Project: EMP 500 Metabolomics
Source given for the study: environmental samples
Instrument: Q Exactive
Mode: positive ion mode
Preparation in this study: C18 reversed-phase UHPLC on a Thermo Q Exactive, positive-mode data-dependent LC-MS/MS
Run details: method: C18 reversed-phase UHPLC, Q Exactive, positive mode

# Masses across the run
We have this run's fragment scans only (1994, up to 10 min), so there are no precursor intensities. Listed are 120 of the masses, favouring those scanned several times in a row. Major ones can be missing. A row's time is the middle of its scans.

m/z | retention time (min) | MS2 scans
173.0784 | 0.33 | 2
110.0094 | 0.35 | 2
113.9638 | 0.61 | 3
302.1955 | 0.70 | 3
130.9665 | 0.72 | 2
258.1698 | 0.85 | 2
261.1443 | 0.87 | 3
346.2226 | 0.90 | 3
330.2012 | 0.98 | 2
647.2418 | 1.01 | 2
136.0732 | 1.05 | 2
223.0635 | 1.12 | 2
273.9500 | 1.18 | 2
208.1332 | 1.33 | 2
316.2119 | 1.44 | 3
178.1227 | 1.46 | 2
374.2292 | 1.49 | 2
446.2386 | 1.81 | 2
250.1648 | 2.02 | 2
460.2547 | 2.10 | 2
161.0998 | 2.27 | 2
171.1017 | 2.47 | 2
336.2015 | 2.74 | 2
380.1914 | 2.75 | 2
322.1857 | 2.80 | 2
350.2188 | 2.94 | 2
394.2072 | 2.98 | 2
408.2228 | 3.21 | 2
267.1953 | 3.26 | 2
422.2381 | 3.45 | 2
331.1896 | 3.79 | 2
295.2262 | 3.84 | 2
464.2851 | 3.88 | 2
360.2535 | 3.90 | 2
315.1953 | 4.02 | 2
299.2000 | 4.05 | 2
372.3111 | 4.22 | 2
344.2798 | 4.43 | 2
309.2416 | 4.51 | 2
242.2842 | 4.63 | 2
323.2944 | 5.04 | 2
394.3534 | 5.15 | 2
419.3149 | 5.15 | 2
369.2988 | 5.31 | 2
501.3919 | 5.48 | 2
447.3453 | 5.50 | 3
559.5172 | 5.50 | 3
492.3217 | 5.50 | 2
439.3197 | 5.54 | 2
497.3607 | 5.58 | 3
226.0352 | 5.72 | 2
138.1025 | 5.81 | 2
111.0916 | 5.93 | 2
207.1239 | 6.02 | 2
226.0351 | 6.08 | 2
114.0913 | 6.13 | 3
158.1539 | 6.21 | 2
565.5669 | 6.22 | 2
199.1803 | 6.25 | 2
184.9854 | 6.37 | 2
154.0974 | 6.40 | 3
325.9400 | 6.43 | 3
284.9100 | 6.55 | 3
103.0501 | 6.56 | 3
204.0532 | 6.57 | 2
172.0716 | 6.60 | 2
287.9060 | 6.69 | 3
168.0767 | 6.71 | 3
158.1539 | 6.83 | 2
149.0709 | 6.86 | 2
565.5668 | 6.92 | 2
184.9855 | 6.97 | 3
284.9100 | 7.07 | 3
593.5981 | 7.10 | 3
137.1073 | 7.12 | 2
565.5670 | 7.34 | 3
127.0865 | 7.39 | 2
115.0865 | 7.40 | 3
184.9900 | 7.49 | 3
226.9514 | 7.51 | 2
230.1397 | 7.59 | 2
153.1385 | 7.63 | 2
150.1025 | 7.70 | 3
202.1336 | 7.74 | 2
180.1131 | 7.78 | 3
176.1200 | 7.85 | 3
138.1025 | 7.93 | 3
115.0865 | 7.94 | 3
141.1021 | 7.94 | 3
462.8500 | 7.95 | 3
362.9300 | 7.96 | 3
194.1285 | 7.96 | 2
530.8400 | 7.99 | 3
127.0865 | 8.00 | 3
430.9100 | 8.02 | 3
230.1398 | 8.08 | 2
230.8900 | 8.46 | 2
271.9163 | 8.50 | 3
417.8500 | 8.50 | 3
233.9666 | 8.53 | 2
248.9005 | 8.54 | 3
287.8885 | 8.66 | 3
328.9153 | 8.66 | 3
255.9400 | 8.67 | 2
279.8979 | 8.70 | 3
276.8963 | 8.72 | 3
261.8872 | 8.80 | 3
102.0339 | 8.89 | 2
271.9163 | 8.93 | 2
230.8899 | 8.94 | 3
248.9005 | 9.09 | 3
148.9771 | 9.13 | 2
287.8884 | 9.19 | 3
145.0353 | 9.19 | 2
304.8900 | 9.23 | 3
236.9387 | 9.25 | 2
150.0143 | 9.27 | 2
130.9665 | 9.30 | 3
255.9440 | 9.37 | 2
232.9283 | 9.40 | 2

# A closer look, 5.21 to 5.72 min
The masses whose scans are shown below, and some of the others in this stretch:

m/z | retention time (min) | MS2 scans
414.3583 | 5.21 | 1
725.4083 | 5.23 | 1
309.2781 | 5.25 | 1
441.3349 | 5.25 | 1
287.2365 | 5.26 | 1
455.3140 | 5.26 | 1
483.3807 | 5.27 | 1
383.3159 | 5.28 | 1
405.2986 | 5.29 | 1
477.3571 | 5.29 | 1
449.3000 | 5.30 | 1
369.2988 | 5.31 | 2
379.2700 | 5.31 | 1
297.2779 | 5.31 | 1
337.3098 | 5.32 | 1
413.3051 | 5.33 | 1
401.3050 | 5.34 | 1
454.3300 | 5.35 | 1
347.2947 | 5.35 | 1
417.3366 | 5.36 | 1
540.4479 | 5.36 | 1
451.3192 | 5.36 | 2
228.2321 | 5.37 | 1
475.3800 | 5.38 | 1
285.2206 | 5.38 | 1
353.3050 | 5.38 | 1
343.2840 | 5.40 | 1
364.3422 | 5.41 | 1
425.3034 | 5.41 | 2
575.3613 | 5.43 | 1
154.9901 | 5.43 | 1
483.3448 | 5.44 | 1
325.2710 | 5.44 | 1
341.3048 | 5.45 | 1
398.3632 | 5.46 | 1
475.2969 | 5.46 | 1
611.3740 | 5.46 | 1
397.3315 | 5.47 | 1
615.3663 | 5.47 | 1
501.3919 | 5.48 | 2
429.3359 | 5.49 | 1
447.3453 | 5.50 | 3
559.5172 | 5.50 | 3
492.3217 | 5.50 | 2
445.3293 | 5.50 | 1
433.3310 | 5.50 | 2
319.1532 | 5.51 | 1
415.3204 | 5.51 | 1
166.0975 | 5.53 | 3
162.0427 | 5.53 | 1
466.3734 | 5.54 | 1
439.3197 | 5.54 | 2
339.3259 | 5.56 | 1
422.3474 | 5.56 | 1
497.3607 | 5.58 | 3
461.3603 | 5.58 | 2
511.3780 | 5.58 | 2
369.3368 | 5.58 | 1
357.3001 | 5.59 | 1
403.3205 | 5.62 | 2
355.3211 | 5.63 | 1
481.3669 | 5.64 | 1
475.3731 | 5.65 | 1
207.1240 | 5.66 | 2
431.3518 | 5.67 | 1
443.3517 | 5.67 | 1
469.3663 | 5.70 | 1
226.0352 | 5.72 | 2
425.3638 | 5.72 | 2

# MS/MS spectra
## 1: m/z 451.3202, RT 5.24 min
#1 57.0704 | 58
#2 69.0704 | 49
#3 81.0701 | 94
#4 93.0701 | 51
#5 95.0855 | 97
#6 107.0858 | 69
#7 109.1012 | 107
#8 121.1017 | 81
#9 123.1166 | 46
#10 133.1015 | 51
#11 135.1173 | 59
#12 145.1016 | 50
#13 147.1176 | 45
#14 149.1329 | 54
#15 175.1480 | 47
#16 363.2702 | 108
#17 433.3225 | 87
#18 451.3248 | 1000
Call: Tentative formulas, best first: C30H43O3+ 0.68. If C30H43O3+: fragment formulas: 363.2702 C26H35O+, 175.1480 C13H19+, 149.1329 C11H17+, 147.1176 C11H15+, 145.1016 C11H13+, 135.1173 C10H15+, 133.1015 C10H13+, 123.1166 C9H15+, 121.1017 C9H13+, 109.1012 C8H13+, 107.0858 C8H11+, 95.0855 C7H11+, 93.0701 C7H9+, 81.0701 C6H9+, 69.0704 C5H9+, 57.0704 C4H9+.

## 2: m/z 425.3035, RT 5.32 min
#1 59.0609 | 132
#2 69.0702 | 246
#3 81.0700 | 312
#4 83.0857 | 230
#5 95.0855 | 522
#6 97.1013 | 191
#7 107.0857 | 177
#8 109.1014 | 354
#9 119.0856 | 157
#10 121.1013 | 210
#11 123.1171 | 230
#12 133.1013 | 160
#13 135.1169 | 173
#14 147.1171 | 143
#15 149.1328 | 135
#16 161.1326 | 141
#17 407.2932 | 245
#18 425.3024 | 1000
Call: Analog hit: Ergosterol peroxide | CC(C)C(C)C=CC(C)C1CCC2C1(C)CCC1C23C=CC2(CC(O)CCC12C)OO3 | [M+H]+ | delta -4.0313 | -H4. So [M+H]+ of C28H40O3. The link is tentative.
Peak assignments: 69.0702 C5H9+ | 81.0700 C6H9+ | 83.0857 C6H11+ | 95.0855 C7H11+ | 97.1013 C7H13+ | 107.0857 C8H11+ | 109.1014 C8H13+ | 119.0856 C9H11+ | 121.1013 C9H13+ | 123.1171 C9H15+ | 133.1013 C10H13+ | 135.1169 C10H15+ | 147.1171 C11H15+ | 149.1328 C11H17+ | 161.1326 C12H17+ | 407.2932 C28H39O2+ | 425.3024 C28H41O3+ precursor

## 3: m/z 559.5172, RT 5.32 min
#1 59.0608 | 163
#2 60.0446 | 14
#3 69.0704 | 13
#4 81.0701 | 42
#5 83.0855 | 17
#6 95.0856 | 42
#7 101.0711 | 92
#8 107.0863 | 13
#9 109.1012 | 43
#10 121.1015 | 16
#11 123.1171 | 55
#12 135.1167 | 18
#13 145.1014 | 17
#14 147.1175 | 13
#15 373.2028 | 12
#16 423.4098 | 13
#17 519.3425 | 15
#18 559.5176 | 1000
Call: Low-mass fragments fit 147.1175 C11H15+, 145.1014 C11H13+, 135.1167 C10H15+, 123.1171 C9H15+, 121.1015 C9H13+, 109.1012 C8H13+, 107.0863 C8H11+, 101.0711 C4H9N2O+, 95.0856 C7H11+, 83.0855 C6H11+, 81.0701 C6H9+, 69.0704 C5H9+, 60.0446 C2H6NO+, 59.0608 C2H7N2+. Tentative formulas, best first: C36H67N2O2+ 0.17.

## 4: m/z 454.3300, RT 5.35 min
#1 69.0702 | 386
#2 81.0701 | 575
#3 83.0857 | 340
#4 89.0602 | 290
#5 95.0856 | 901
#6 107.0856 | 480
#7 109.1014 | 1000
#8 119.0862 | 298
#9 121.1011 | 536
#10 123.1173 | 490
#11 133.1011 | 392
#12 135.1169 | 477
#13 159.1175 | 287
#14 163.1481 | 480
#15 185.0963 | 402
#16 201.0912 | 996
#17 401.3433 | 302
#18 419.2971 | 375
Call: Ion formula C27H45NNaO3+; adduct and structure open. This ion alone may not settle the call. Estimated probability 0.94.
Peak assignments: 69.0702 C5H9+ | 81.0701 C6H9+ | 83.0857 C6H11+ | 95.0856 C7H11+ | 107.0856 C8H11+ | 109.1014 C8H13+ | 119.0862 C9H11+ | 121.1011 C9H13+ | 123.1173 C9H15+ | 133.1011 C10H13+ | 135.1169 C10H15+ | 159.1175 C12H15+ | 163.1481 C12H19+ | 185.0963 C13H13O+ | 201.0912 C13H13O2+ | 401.3433 C27H45O2+

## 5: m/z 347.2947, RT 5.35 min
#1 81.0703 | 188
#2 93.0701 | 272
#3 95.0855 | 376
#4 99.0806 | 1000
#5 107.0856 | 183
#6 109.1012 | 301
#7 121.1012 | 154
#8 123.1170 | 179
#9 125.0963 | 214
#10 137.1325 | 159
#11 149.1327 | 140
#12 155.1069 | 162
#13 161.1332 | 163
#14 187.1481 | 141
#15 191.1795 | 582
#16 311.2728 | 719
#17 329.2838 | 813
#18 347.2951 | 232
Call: Ion formula C23H39O2+; adduct and structure open. Estimated probability 0.99.
Peak assignments: 81.0703 C6H9+ | 93.0701 C7H9+ | 95.0855 C7H11+ | 99.0806 C6H11O+ | 107.0856 C8H11+ | 109.1012 C8H13+ | 121.1012 C9H13+ | 123.1170 C9H15+ | 125.0963 C8H13O+ | 137.1325 C10H17+ | 149.1327 C11H17+ | 155.1069 C9H15O2+ | 161.1332 C12H17+ | 187.1481 C14H19+ | 191.1795 C14H23+ | 311.2728 C23H35+ | 329.2838 C23H37O+ | 347.2951 C23H39O2+ precursor

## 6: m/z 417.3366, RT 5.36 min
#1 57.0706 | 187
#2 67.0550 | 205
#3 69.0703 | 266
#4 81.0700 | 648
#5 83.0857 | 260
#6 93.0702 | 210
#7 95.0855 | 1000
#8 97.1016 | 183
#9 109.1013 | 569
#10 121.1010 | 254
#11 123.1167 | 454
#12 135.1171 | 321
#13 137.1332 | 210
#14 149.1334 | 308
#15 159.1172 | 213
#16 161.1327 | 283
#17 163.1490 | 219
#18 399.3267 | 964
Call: Ion formula C27H45O3+; adduct and structure open. Estimated probability 1.00.
Peak assignments: 57.0706 C4H9+ | 67.0550 C5H7+ | 69.0703 C5H9+ | 81.0700 C6H9+ | 83.0857 C6H11+ | 93.0702 C7H9+ | 95.0855 C7H11+ | 97.1016 C7H13+ | 109.1013 C8H13+ | 121.1010 C9H13+ | 123.1167 C9H15+ | 135.1171 C10H15+ | 137.1332 C10H17+ | 149.1334 C11H17+ | 159.1172 C12H15+ | 161.1327 C12H17+ | 163.1490 C12H19+ | 399.3267 C27H43O2+
Candidates for C27H44O3 [M+H]+, with the chance of each: Calcitriol, C=C1C(=CC=C2CCCC3(C)C2CCC3C(C)CCCC(C)(C)O)CC(O)CC1O: 0.06 | CC(C)CCCC(C)C1CCC2C3COC(=O)C4CC(=O)CCC4(C)C3CCC12C: 0.05 | C=C1CCC(O)C(O)C1=CC=C1CCCC2(C)C1CCC2C(C)CCCC(C)(C)O: 0.04 | none of these: 0.85

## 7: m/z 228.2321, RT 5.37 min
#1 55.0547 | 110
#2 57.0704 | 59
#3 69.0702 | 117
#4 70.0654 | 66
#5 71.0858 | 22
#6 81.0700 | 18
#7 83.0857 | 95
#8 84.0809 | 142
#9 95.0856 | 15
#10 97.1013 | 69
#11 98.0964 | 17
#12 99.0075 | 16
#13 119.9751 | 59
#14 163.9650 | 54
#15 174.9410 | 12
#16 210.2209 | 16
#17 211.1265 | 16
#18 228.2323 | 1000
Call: Ion C14H30NO+, likely [M+H]+ of C14H29NO; structure open. Estimated probability 0.88.
Peak assignments: 55.0547 C4H7+ | 57.0704 C4H9+ | 69.0702 C5H9+ | 70.0654 C4H8N+ | 71.0858 C5H11+ | 81.0700 C6H9+ | 83.0857 C6H11+ | 84.0809 C5H10N+ | 95.0856 C7H11+ | 97.1013 C7H13+ | 98.0964 C6H12N+ | 210.2209 C14H28N+ | 228.2323 C14H30NO+ precursor

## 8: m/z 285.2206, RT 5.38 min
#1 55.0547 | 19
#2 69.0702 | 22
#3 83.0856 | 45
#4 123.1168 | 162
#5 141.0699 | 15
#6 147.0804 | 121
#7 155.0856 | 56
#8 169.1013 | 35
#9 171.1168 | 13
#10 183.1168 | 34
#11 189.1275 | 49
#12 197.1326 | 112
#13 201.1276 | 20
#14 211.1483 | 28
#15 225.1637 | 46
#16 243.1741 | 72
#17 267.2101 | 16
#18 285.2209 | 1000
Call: Ion C20H29O+, likely [M+H]+ of C20H28O; structure open. Estimated probability 0.81. Likely class: Prenol lipids.
Peak assignments: 55.0547 C4H7+ | 69.0702 C5H9+ | 83.0856 C6H11+ | 123.1168 C9H15+ | 141.0699 C11H9+ | 147.0804 C10H11O+ | 155.0856 C12H11+ | 169.1013 C13H13+ | 171.1168 C13H15+ | 183.1168 C14H15+ | 189.1275 C13H17O+ | 197.1326 C15H17+ | 201.1276 C14H17O+ | 211.1483 C16H19+ | 225.1637 C17H21+ | 243.1741 C17H23O+ | 267.2101 C20H27+ | 285.2209 C20H29O+ precursor
Candidates for C20H28O [M+H]+, with the chance of each: 7-Dehydroabietanone, CC(C)c1ccc2c(c1)C(=O)CC1C(C)(C)CCCC21C: 0.49 | none of these: 0.51

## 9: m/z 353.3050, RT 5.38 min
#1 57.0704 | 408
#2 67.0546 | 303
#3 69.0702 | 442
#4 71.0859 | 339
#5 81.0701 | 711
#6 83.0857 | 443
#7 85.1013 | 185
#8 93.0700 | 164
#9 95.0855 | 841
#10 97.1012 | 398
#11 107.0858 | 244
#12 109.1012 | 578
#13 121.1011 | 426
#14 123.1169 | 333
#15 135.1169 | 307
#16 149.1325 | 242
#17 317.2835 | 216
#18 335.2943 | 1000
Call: Ion formula C22H41O3+; adduct and structure open. Estimated probability 0.99.
Peak assignments: 57.0704 C4H9+ | 67.0546 C5H7+ | 69.0702 C5H9+ | 71.0859 C5H11+ | 81.0701 C6H9+ | 83.0857 C6H11+ | 85.1013 C6H13+ | 93.0700 C7H9+ | 95.0855 C7H11+ | 97.1012 C7H13+ | 107.0858 C8H11+ | 109.1012 C8H13+ | 121.1011 C9H13+ | 123.1169 C9H15+ | 135.1169 C10H15+ | 149.1325 C11H17+ | 317.2835 C22H37O+ | 335.2943 C22H39O2+

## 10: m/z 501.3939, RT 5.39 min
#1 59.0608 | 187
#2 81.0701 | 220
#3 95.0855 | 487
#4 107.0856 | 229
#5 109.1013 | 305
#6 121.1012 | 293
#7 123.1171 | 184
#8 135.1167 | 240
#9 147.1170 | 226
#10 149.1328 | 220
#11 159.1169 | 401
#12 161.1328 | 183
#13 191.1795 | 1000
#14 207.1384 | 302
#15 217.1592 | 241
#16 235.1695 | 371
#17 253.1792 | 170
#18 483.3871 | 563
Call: Ion formula C32H53O4+; adduct and structure open. Estimated probability 0.99. Likely class: Prenol lipids.
Peak assignments: 81.0701 C6H9+ | 95.0855 C7H11+ | 107.0856 C8H11+ | 109.1013 C8H13+ | 121.1012 C9H13+ | 123.1171 C9H15+ | 135.1167 C10H15+ | 147.1170 C11H15+ | 149.1328 C11H17+ | 159.1169 C12H15+ | 161.1328 C12H17+ | 191.1795 C14H23+ | 207.1384 C13H19O2+ | 217.1592 C15H21O+ | 235.1695 C15H23O2+ | 253.1792 C15H25O3+

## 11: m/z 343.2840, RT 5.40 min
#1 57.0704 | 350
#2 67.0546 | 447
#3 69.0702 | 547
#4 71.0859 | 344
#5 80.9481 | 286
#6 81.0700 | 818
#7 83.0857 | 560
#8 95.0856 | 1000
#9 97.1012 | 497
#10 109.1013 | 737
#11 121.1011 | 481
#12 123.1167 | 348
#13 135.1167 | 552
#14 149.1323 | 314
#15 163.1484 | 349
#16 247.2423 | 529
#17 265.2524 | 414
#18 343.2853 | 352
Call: Ion C20H39O4+, likely [M+H]+ of C20H38O4; structure open. Estimated probability 0.73.
Peak assignments: 57.0704 C4H9+ | 67.0546 C5H7+ | 69.0702 C5H9+ | 71.0859 C5H11+ | 81.0700 C6H9+ | 83.0857 C6H11+ | 95.0856 C7H11+ | 97.1012 C7H13+ | 109.1013 C8H13+ | 121.1011 C9H13+ | 123.1167 C9H15+ | 135.1167 C10H15+ | 149.1323 C11H17+ | 163.1484 C12H19+ | 247.2423 C18H31+ | 265.2524 C18H33O+ | 343.2853 C20H39O4+ precursor

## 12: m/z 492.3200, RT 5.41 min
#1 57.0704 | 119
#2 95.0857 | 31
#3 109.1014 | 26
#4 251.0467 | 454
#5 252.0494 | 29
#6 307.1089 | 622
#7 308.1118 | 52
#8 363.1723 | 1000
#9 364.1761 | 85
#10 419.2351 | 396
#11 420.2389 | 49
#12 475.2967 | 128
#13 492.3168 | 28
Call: Tentatively bis(2,4-ditert-butylphenyl) hydrogen phosphate, CC(C)(C)c1ccc(OP(=O)(O)Oc2ccc(C(C)(C)C)cc2C(C)(C)C)c(C(C)(C)C)c1 (C28H43O4P, [M+NH4]+). Estimated probability 0.64. Likely class: Organic phosphoric acids and derivatives.
Peak assignments: 57.0704 C4H9+ | 251.0467 C12H12O4P+ | 307.1089 C16H20O4P+ | 363.1723 C20H28O4P+ | 419.2351 C24H36O4P+ | 475.2967 C28H44O4P+
Candidates for C28H43O4P [M+NH4]+, with the chance of each: bis(2,4-ditert-butylphenyl) hydrogen phosphate, CC(C)(C)c1ccc(OP(=O)(O)Oc2ccc(C(C)(C)C)cc2C(C)(C)C)c(C(C)(C)C)c1: 0.64 | bis(2,6-ditert-butylphenyl) hydrogen phosphate, CC(C)(C)c1cccc(C(C)(C)C)c1OP(=O)(O)Oc1c(C(C)(C)C)cccc1C(C)(C)C: 0.04 | bis(3,5-ditert-butylphenyl) hydrogen phosphate, CC(C)(C)c1cc(OP(=O)(O)Oc2cc(C(C)(C)C)cc(C(C)(C)C)c2)cc(C(C)(C)C)c1: 0.03 | none of these: 0.29

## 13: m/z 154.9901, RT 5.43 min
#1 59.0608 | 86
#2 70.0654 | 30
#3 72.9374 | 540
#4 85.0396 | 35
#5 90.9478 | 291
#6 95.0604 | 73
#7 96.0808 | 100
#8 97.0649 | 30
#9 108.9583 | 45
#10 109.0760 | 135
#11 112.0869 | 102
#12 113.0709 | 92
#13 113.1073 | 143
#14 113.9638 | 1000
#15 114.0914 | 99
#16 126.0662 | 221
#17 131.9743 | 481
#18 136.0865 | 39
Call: Reads as iron adduct ion (FeC4H7N2O+). Estimated probability 0.94.

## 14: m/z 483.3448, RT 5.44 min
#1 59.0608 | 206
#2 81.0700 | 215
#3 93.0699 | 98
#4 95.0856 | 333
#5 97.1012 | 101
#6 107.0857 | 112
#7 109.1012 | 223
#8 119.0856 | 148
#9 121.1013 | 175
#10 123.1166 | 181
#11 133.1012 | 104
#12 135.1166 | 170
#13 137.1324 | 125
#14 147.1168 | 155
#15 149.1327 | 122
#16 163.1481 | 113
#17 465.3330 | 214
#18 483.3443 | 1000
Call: Ion formula C31H47O4+; adduct and structure open. Estimated probability 1.00. Likely class: Prenol lipids.
Peak assignments: 81.0700 C6H9+ | 93.0699 C7H9+ | 95.0856 C7H11+ | 97.1012 C7H13+ | 107.0857 C8H11+ | 109.1012 C8H13+ | 119.0856 C9H11+ | 121.1013 C9H13+ | 123.1166 C9H15+ | 133.1012 C10H13+ | 135.1166 C10H15+ | 137.1324 C10H17+ | 147.1168 C11H15+ | 149.1327 C11H17+ | 163.1481 C12H19+ | 483.3443 C31H47O4+ precursor

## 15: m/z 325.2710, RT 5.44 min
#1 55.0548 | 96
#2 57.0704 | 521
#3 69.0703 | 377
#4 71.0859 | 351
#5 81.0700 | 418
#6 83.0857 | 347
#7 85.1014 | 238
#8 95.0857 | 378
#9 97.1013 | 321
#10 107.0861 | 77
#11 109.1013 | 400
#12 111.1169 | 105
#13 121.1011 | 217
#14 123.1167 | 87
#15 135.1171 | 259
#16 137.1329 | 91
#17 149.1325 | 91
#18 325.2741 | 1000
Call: Comes out with scan 11, and the two masses fit one molecule, C20H38O4, as [M+H]+ there and [M+H-H2O]+ here. The ion is then C20H37O3+.
Peak assignments: 55.0548 C4H7+ | 57.0704 C4H9+ | 69.0703 C5H9+ | 71.0859 C5H11+ | 81.0700 C6H9+ | 83.0857 C6H11+ | 85.1014 C6H13+ | 95.0857 C7H11+ | 97.1013 C7H13+ | 107.0861 C8H11+ | 109.1013 C8H13+ | 111.1169 C8H15+ | 121.1011 C9H13+ | 123.1167 C9H15+ | 135.1171 C10H15+ | 137.1329 C10H17+ | 149.1325 C11H17+ | 325.2741 C20H37O3+ precursor

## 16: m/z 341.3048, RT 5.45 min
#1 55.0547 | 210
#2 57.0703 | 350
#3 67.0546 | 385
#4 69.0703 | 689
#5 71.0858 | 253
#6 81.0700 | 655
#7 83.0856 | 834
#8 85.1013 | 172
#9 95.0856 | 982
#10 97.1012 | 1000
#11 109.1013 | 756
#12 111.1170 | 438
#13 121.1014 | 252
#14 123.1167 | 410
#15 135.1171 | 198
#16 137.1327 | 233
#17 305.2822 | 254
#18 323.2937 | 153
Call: Level 3: related to FA 22:1, with +O -CH2 (+1.9793 Da). That gives C21H40O3 ([M+H]+).
Peak assignments: 55.0547 C4H7+ | 57.0703 C4H9+ | 67.0546 C5H7+ | 69.0703 C5H9+ | 71.0858 C5H11+ | 81.0700 C6H9+ | 83.0856 C6H11+ | 85.1013 C6H13+ | 95.0856 C7H11+ | 97.1012 C7H13+ | 109.1013 C8H13+ | 111.1170 C8H15+ | 121.1014 C9H13+ | 123.1167 C9H15+ | 135.1171 C10H15+ | 137.1327 C10H17+ | 323.2937 C21H39O2+

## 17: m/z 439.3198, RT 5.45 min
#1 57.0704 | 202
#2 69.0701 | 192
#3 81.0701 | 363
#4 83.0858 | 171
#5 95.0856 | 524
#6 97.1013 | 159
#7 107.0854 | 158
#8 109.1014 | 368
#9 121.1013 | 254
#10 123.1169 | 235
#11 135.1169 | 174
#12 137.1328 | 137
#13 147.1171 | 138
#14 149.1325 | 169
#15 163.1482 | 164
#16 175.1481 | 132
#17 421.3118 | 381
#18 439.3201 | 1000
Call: Ion formula probably C29H43O3+. Estimated probability 0.86.
Peak assignments: 57.0704 C4H9+ | 69.0701 C5H9+ | 81.0701 C6H9+ | 83.0858 C6H11+ | 95.0856 C7H11+ | 97.1013 C7H13+ | 107.0854 C8H11+ | 109.1014 C8H13+ | 121.1013 C9H13+ | 123.1169 C9H15+ | 135.1169 C10H15+ | 137.1328 C10H17+ | 147.1171 C11H15+ | 149.1325 C11H17+ | 163.1482 C12H19+ | 175.1481 C13H19+ | 421.3118 C29H41O2+ | 439.3201 C29H43O3+ precursor

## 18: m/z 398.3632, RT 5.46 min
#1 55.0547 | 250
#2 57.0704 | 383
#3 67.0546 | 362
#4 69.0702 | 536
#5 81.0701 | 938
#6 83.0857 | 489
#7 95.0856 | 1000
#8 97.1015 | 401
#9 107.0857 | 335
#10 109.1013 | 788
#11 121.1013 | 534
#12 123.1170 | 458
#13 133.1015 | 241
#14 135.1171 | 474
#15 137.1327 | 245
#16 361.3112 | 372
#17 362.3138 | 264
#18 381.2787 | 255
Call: Ion C24H48NO3+, likely [M+NH4]+ of C24H44O3; structure open. Estimated probability 0.92.
Peak assignments: 55.0547 C4H7+ | 57.0704 C4H9+ | 67.0546 C5H7+ | 69.0702 C5H9+ | 81.0701 C6H9+ | 83.0857 C6H11+ | 95.0856 C7H11+ | 97.1015 C7H13+ | 107.0857 C8H11+ | 109.1013 C8H13+ | 121.1013 C9H13+ | 123.1170 C9H15+ | 133.1015 C10H13+ | 135.1171 C10H15+ | 137.1327 C10H17+

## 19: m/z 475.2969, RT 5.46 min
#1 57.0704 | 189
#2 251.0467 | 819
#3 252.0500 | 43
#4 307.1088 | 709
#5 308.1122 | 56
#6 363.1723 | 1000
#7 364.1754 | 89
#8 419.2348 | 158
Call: Comes out with scan 12, and the two masses fit one molecule, C28H43O4P, as [M+NH4]+ there and [M+H]+ here. So this ion is probably C28H44O4P+.
Peak assignments: 57.0704 C4H9+ | 251.0467 C12H12O4P+ | 307.1088 C16H20O4P+ | 363.1723 C20H28O4P+ | 419.2348 C24H36O4P+

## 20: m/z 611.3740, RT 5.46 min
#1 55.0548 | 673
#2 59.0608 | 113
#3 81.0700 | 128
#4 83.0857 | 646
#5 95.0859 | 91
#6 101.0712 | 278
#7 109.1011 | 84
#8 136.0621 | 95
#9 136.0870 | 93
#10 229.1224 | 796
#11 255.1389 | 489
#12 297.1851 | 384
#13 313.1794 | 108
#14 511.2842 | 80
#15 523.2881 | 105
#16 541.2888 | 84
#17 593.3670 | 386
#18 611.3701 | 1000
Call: Precursor loses H2O to 593.3670. Low-mass fragments fit 109.1011 C8H13+, 101.0712 C4H9N2O+, 95.0859 C7H11+, 83.0857 C6H11+, 81.0700 C6H9+, 59.0608 C2H7N2+, 55.0548 C4H7+. Tentative formulas, best first: C28H55N2O12+ 0.38.

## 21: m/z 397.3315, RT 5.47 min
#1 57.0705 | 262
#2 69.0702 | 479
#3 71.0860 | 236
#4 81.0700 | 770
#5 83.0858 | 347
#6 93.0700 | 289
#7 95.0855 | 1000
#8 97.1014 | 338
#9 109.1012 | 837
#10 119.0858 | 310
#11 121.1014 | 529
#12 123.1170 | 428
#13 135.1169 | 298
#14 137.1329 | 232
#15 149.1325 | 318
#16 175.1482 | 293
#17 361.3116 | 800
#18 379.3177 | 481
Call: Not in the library, but it fragments like FA 22:1 offset by +58.0055 = +C2H2O2. Likely C24H44O4, observed as [M+H]+. The link is tentative.
Peak assignments: 57.0705 C4H9+ | 69.0702 C5H9+ | 71.0860 C5H11+ | 81.0700 C6H9+ | 83.0858 C6H11+ | 93.0700 C7H9+ | 95.0855 C7H11+ | 97.1014 C7H13+ | 109.1012 C8H13+ | 121.1014 C9H13+ | 123.1170 C9H15+ | 135.1169 C10H15+ | 137.1329 C10H17+ | 149.1325 C11H17+ | 361.3116 C24H41O2+

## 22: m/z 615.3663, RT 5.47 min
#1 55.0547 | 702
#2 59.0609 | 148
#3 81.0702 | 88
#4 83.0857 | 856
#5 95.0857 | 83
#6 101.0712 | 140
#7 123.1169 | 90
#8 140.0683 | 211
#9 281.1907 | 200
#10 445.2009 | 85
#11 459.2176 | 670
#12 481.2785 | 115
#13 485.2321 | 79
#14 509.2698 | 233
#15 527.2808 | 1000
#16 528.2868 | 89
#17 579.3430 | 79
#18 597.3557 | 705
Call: Precursor loses H2O to 597.3557. Low-mass fragments fit 123.1169 C9H15+, 101.0712 C4H9N2O+, 95.0857 C7H11+, 83.0857 C6H11+, 81.0702 C6H9+, 59.0609 C2H7N2+, 55.0547 C4H7+.

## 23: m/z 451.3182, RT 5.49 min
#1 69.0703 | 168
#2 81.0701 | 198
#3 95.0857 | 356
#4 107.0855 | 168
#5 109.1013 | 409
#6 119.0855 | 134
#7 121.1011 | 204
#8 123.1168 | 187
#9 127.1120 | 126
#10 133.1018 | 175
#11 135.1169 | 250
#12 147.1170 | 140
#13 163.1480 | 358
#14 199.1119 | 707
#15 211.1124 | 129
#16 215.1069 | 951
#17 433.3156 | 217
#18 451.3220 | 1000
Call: Ion formula probably C30H43O3+. This scan alone may not settle the call. Estimated probability 0.82.
Peak assignments: 69.0703 C5H9+ | 81.0701 C6H9+ | 95.0857 C7H11+ | 107.0855 C8H11+ | 109.1013 C8H13+ | 119.0855 C9H11+ | 121.1011 C9H13+ | 123.1168 C9H15+ | 127.1120 C8H15O+ | 133.1018 C10H13+ | 135.1169 C10H15+ | 147.1170 C11H15+ | 163.1480 C12H19+ | 199.1119 C14H15O+ | 211.1124 C15H15O+ | 215.1069 C14H15O2+ | 451.3220 C30H43O3+ precursor

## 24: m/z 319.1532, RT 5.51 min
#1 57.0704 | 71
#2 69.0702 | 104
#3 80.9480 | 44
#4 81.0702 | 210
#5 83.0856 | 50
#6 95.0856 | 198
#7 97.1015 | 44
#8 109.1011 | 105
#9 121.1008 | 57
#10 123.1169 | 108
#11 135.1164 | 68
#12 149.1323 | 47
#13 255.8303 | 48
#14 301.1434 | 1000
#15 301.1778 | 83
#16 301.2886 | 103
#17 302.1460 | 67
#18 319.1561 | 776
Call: Ion formula probably C18H23O5+. Estimated probability 0.80.
Peak assignments: 57.0704 C4H9+ | 69.0702 C5H9+ | 81.0702 C6H9+ | 83.0856 C6H11+ | 95.0856 C7H11+ | 97.1015 C7H13+ | 109.1011 C8H13+ | 121.1008 C9H13+ | 123.1169 C9H15+ | 135.1164 C10H15+ | 149.1323 C11H17+ | 301.1434 C18H21O4+ | 319.1561 C18H23O5+ precursor

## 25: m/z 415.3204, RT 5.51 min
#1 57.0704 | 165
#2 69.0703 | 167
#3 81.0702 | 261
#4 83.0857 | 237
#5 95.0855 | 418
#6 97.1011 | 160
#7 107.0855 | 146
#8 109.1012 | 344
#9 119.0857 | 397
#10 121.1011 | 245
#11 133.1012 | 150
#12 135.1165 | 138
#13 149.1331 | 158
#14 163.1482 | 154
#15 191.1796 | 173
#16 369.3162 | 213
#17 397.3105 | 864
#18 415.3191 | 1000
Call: Ion formula C27H43O3+; adduct and structure open. Estimated probability 1.00.
Peak assignments: 57.0704 C4H9+ | 69.0703 C5H9+ | 81.0702 C6H9+ | 83.0857 C6H11+ | 95.0855 C7H11+ | 97.1011 C7H13+ | 107.0855 C8H11+ | 109.1012 C8H13+ | 119.0857 C9H11+ | 121.1011 C9H13+ | 133.1012 C10H13+ | 135.1165 C10H15+ | 149.1331 C11H17+ | 163.1482 C12H19+ | 191.1796 C14H23+ | 369.3162 C26H41O+ | 397.3105 C27H41O2+ | 415.3191 C27H43O3+ precursor

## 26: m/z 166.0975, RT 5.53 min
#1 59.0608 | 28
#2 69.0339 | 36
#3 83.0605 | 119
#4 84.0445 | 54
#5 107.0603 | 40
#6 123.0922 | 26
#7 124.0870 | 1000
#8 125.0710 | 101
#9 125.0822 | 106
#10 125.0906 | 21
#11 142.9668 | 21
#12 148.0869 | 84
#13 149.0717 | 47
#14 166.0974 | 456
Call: Ion formula C8H12N3O+; adduct and structure open. Estimated probability 0.99.
Peak assignments: 83.0605 C4H7N2+ | 84.0445 C4H6NO+ | 107.0603 C6H7N2+ | 124.0870 C6H10N3+ | 125.0710 C6H9N2O+ | 148.0869 C8H10N3+ | 149.0717 C8H9N2O+ | 166.0974 C8H12N3O+ precursor

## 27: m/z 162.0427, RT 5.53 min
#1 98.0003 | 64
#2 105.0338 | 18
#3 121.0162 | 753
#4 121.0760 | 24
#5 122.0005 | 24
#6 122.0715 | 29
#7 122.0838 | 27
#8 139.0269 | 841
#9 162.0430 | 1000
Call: Reads as calcium adduct ion (CaC2H10N4O2+). Estimated probability 0.67.

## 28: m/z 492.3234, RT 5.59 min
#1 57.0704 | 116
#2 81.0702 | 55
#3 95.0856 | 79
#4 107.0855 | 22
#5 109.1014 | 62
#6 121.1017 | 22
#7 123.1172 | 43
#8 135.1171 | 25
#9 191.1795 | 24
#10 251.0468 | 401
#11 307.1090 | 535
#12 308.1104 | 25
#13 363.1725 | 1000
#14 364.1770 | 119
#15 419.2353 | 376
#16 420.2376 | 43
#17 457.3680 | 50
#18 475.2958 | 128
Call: Tentatively bis(2,4-ditert-butylphenyl) hydrogen phosphate, CC(C)(C)c1ccc(OP(=O)(O)Oc2ccc(C(C)(C)C)cc2C(C)(C)C)c(C(C)(C)C)c1 (C28H43O4P, [M+NH4]+). Estimated probability 0.63. Likely class: Organic phosphoric acids and derivatives.
Peak assignments: 57.0704 C4H9+ | 81.0702 C6H9+ | 95.0856 C7H11+ | 109.1014 C8H13+ | 123.1172 C9H15+ | 251.0468 C12H12O4P+ | 307.1090 C16H20O4P+ | 363.1725 C20H28O4P+ | 419.2353 C24H36O4P+ | 475.2958 C28H44O4P+
Candidates for C28H43O4P [M+NH4]+, with the chance of each: bis(2,4-ditert-butylphenyl) hydrogen phosphate, CC(C)(C)c1ccc(OP(=O)(O)Oc2ccc(C(C)(C)C)cc2C(C)(C)C)c(C(C)(C)C)c1: 0.63 | bis(2,6-ditert-butylphenyl) hydrogen phosphate, CC(C)(C)c1cccc(C(C)(C)C)c1OP(=O)(O)Oc1c(C(C)(C)C)cccc1C(C)(C)C: 0.04 | bis(3,5-ditert-butylphenyl) hydrogen phosphate, CC(C)(C)c1cc(OP(=O)(O)Oc2cc(C(C)(C)C)cc(C(C)(C)C)c2)cc(C(C)(C)C)c1: 0.03 | none of these: 0.30

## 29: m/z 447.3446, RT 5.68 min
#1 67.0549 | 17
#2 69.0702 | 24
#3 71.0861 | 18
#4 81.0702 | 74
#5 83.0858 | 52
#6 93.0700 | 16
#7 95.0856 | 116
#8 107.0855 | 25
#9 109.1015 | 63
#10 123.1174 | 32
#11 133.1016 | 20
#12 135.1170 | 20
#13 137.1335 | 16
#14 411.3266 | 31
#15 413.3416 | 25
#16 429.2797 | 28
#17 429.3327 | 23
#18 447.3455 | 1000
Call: Ion formula probably C26H48NaO4+. Estimated probability 0.54.
Peak assignments: 67.0549 C5H7+ | 69.0702 C5H9+ | 71.0861 C5H11+ | 81.0702 C6H9+ | 83.0858 C6H11+ | 93.0700 C7H9+ | 95.0856 C7H11+ | 107.0855 C8H11+ | 109.1015 C8H13+ | 123.1174 C9H15+ | 133.1016 C10H13+ | 135.1170 C10H15+ | 137.1335 C10H17+ | 429.3327 C26H46NaO3+ | 447.3455 C26H48NaO4+ precursor

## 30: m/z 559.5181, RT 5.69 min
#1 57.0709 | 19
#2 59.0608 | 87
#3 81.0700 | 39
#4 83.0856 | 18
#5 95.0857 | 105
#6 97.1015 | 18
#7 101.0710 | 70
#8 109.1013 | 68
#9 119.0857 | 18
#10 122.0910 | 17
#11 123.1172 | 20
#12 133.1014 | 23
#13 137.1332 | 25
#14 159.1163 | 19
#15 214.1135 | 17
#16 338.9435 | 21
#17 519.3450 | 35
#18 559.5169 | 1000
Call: Ion formula probably C34H68N2NaO2+. This ion alone may not settle the call. Estimated probability 0.70.
Peak assignments: 57.0709 C4H9+ | 59.0608 C2H7N2+ | 81.0700 C6H9+ | 83.0856 C6H11+ | 95.0857 C7H11+ | 97.1015 C7H13+ | 101.0710 C4H9N2O+ | 109.1013 C8H13+ | 119.0857 C9H11+ | 123.1172 C9H15+ | 133.1014 C10H13+ | 137.1332 C10H17+ | 159.1163 C12H15+ | 559.5169 C34H68N2NaO2+ precursor

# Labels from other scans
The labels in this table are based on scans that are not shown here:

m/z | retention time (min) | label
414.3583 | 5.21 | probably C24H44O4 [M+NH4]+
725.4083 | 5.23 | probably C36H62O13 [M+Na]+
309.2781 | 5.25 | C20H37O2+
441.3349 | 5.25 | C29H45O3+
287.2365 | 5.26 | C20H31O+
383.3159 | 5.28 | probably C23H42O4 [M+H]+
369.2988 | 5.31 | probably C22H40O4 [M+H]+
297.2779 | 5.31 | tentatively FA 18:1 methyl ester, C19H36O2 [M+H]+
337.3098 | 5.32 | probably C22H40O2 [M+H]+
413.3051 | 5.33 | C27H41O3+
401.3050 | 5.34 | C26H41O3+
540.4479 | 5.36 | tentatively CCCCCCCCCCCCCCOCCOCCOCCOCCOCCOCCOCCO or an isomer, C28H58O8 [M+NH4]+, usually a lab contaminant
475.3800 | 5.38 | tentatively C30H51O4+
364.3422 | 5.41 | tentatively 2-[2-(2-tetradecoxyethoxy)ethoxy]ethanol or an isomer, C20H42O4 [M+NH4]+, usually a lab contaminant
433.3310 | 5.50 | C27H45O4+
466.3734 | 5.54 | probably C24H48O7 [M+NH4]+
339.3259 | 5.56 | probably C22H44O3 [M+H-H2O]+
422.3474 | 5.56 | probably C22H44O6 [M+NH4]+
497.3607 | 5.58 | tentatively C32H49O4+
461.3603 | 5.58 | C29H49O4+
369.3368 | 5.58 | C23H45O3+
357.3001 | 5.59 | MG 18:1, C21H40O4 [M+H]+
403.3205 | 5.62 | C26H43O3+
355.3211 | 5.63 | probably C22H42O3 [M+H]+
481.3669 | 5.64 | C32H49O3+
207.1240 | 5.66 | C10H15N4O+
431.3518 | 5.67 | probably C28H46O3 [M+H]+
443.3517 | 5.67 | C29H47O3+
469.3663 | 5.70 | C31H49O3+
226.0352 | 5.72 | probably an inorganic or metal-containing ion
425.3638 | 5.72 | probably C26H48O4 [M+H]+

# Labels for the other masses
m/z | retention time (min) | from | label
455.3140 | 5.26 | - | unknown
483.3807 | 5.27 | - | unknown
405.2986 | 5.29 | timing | probably [M+Na]+ of the molecule that gives 383.3159 (C23H42O4)
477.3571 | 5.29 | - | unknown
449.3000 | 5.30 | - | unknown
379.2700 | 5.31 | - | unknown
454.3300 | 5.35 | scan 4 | probably C27H45NNaO3+
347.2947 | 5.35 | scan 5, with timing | probably [M+H-2H2O]+ of the molecule that gives 383.3159 (C23H42O4)
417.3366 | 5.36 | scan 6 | C27H45O3+
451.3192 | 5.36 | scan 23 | tentatively C30H43O3+
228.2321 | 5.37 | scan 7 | probably C14H29NO [M+H]+
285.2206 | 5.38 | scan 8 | probably C20H28O [M+H]+
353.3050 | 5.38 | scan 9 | C22H41O3+
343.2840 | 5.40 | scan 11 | probably C20H38O4 [M+H]+
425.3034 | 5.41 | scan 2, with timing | probably C28H40O3 [M+H]+, though it may just be [M+2Na-H]+ of the molecule that gives 398.3632 (C24H44O3)
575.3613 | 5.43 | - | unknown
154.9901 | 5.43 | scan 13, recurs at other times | probably an iron adduct ion (perhaps background, or a peak's tail)
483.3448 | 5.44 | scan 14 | C31H47O4+
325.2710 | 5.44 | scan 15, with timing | probably [M+H-H2O]+ of the molecule that gives 343.2840 (C20H38O4)
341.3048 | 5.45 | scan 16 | probably C21H40O3 [M+H]+
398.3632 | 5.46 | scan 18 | probably C24H44O3 [M+NH4]+
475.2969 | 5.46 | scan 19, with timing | probably [M+H]+ of the molecule that gives 492.3217 (C28H43O4P), usually a lab contaminant
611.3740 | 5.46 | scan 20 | unknown
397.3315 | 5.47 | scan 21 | probably C24H44O4 [M+H]+
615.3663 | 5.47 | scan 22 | unknown
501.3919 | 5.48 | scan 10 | C32H53O4+
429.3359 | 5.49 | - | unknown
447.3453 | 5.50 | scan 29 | tentatively C26H48NaO4+
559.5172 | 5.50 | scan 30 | tentatively C34H68N2NaO2+
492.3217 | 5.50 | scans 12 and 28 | tentatively bis(2,4-ditert-butylphenyl) hydrogen phosphate, C28H43O4P [M+NH4]+, usually a lab contaminant
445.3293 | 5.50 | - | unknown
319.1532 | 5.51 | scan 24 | tentatively C18H23O5+
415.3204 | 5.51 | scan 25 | C27H43O3+
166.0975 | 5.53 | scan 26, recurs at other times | C8H12N3O+ (perhaps background, or a peak's tail)
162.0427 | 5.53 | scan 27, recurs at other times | probably a calcium adduct ion (perhaps background, or a peak's tail)
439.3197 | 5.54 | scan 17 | tentatively C29H43O3+
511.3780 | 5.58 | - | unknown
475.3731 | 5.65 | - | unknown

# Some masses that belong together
- At 5.28 min, 3 masses probably come from one molecule, C23H42O4: 383.3159 [M+H]+, 405.2986 [M+Na]+ and 347.2947 [M+H-2H2O]+.
- At 5.40 min, 2 masses probably come from one molecule, C20H38O4: 343.2840 [M+H]+ and 325.2710 [M+H-H2O]+.
- At 5.50 min, 2 masses probably come from one molecule, tentatively bis(2,4-ditert-butylphenyl) hydrogen phosphate (C28H43O4P), usually a lab contaminant: 492.3217 [M+NH4]+ and 475.2969 [M+H]+.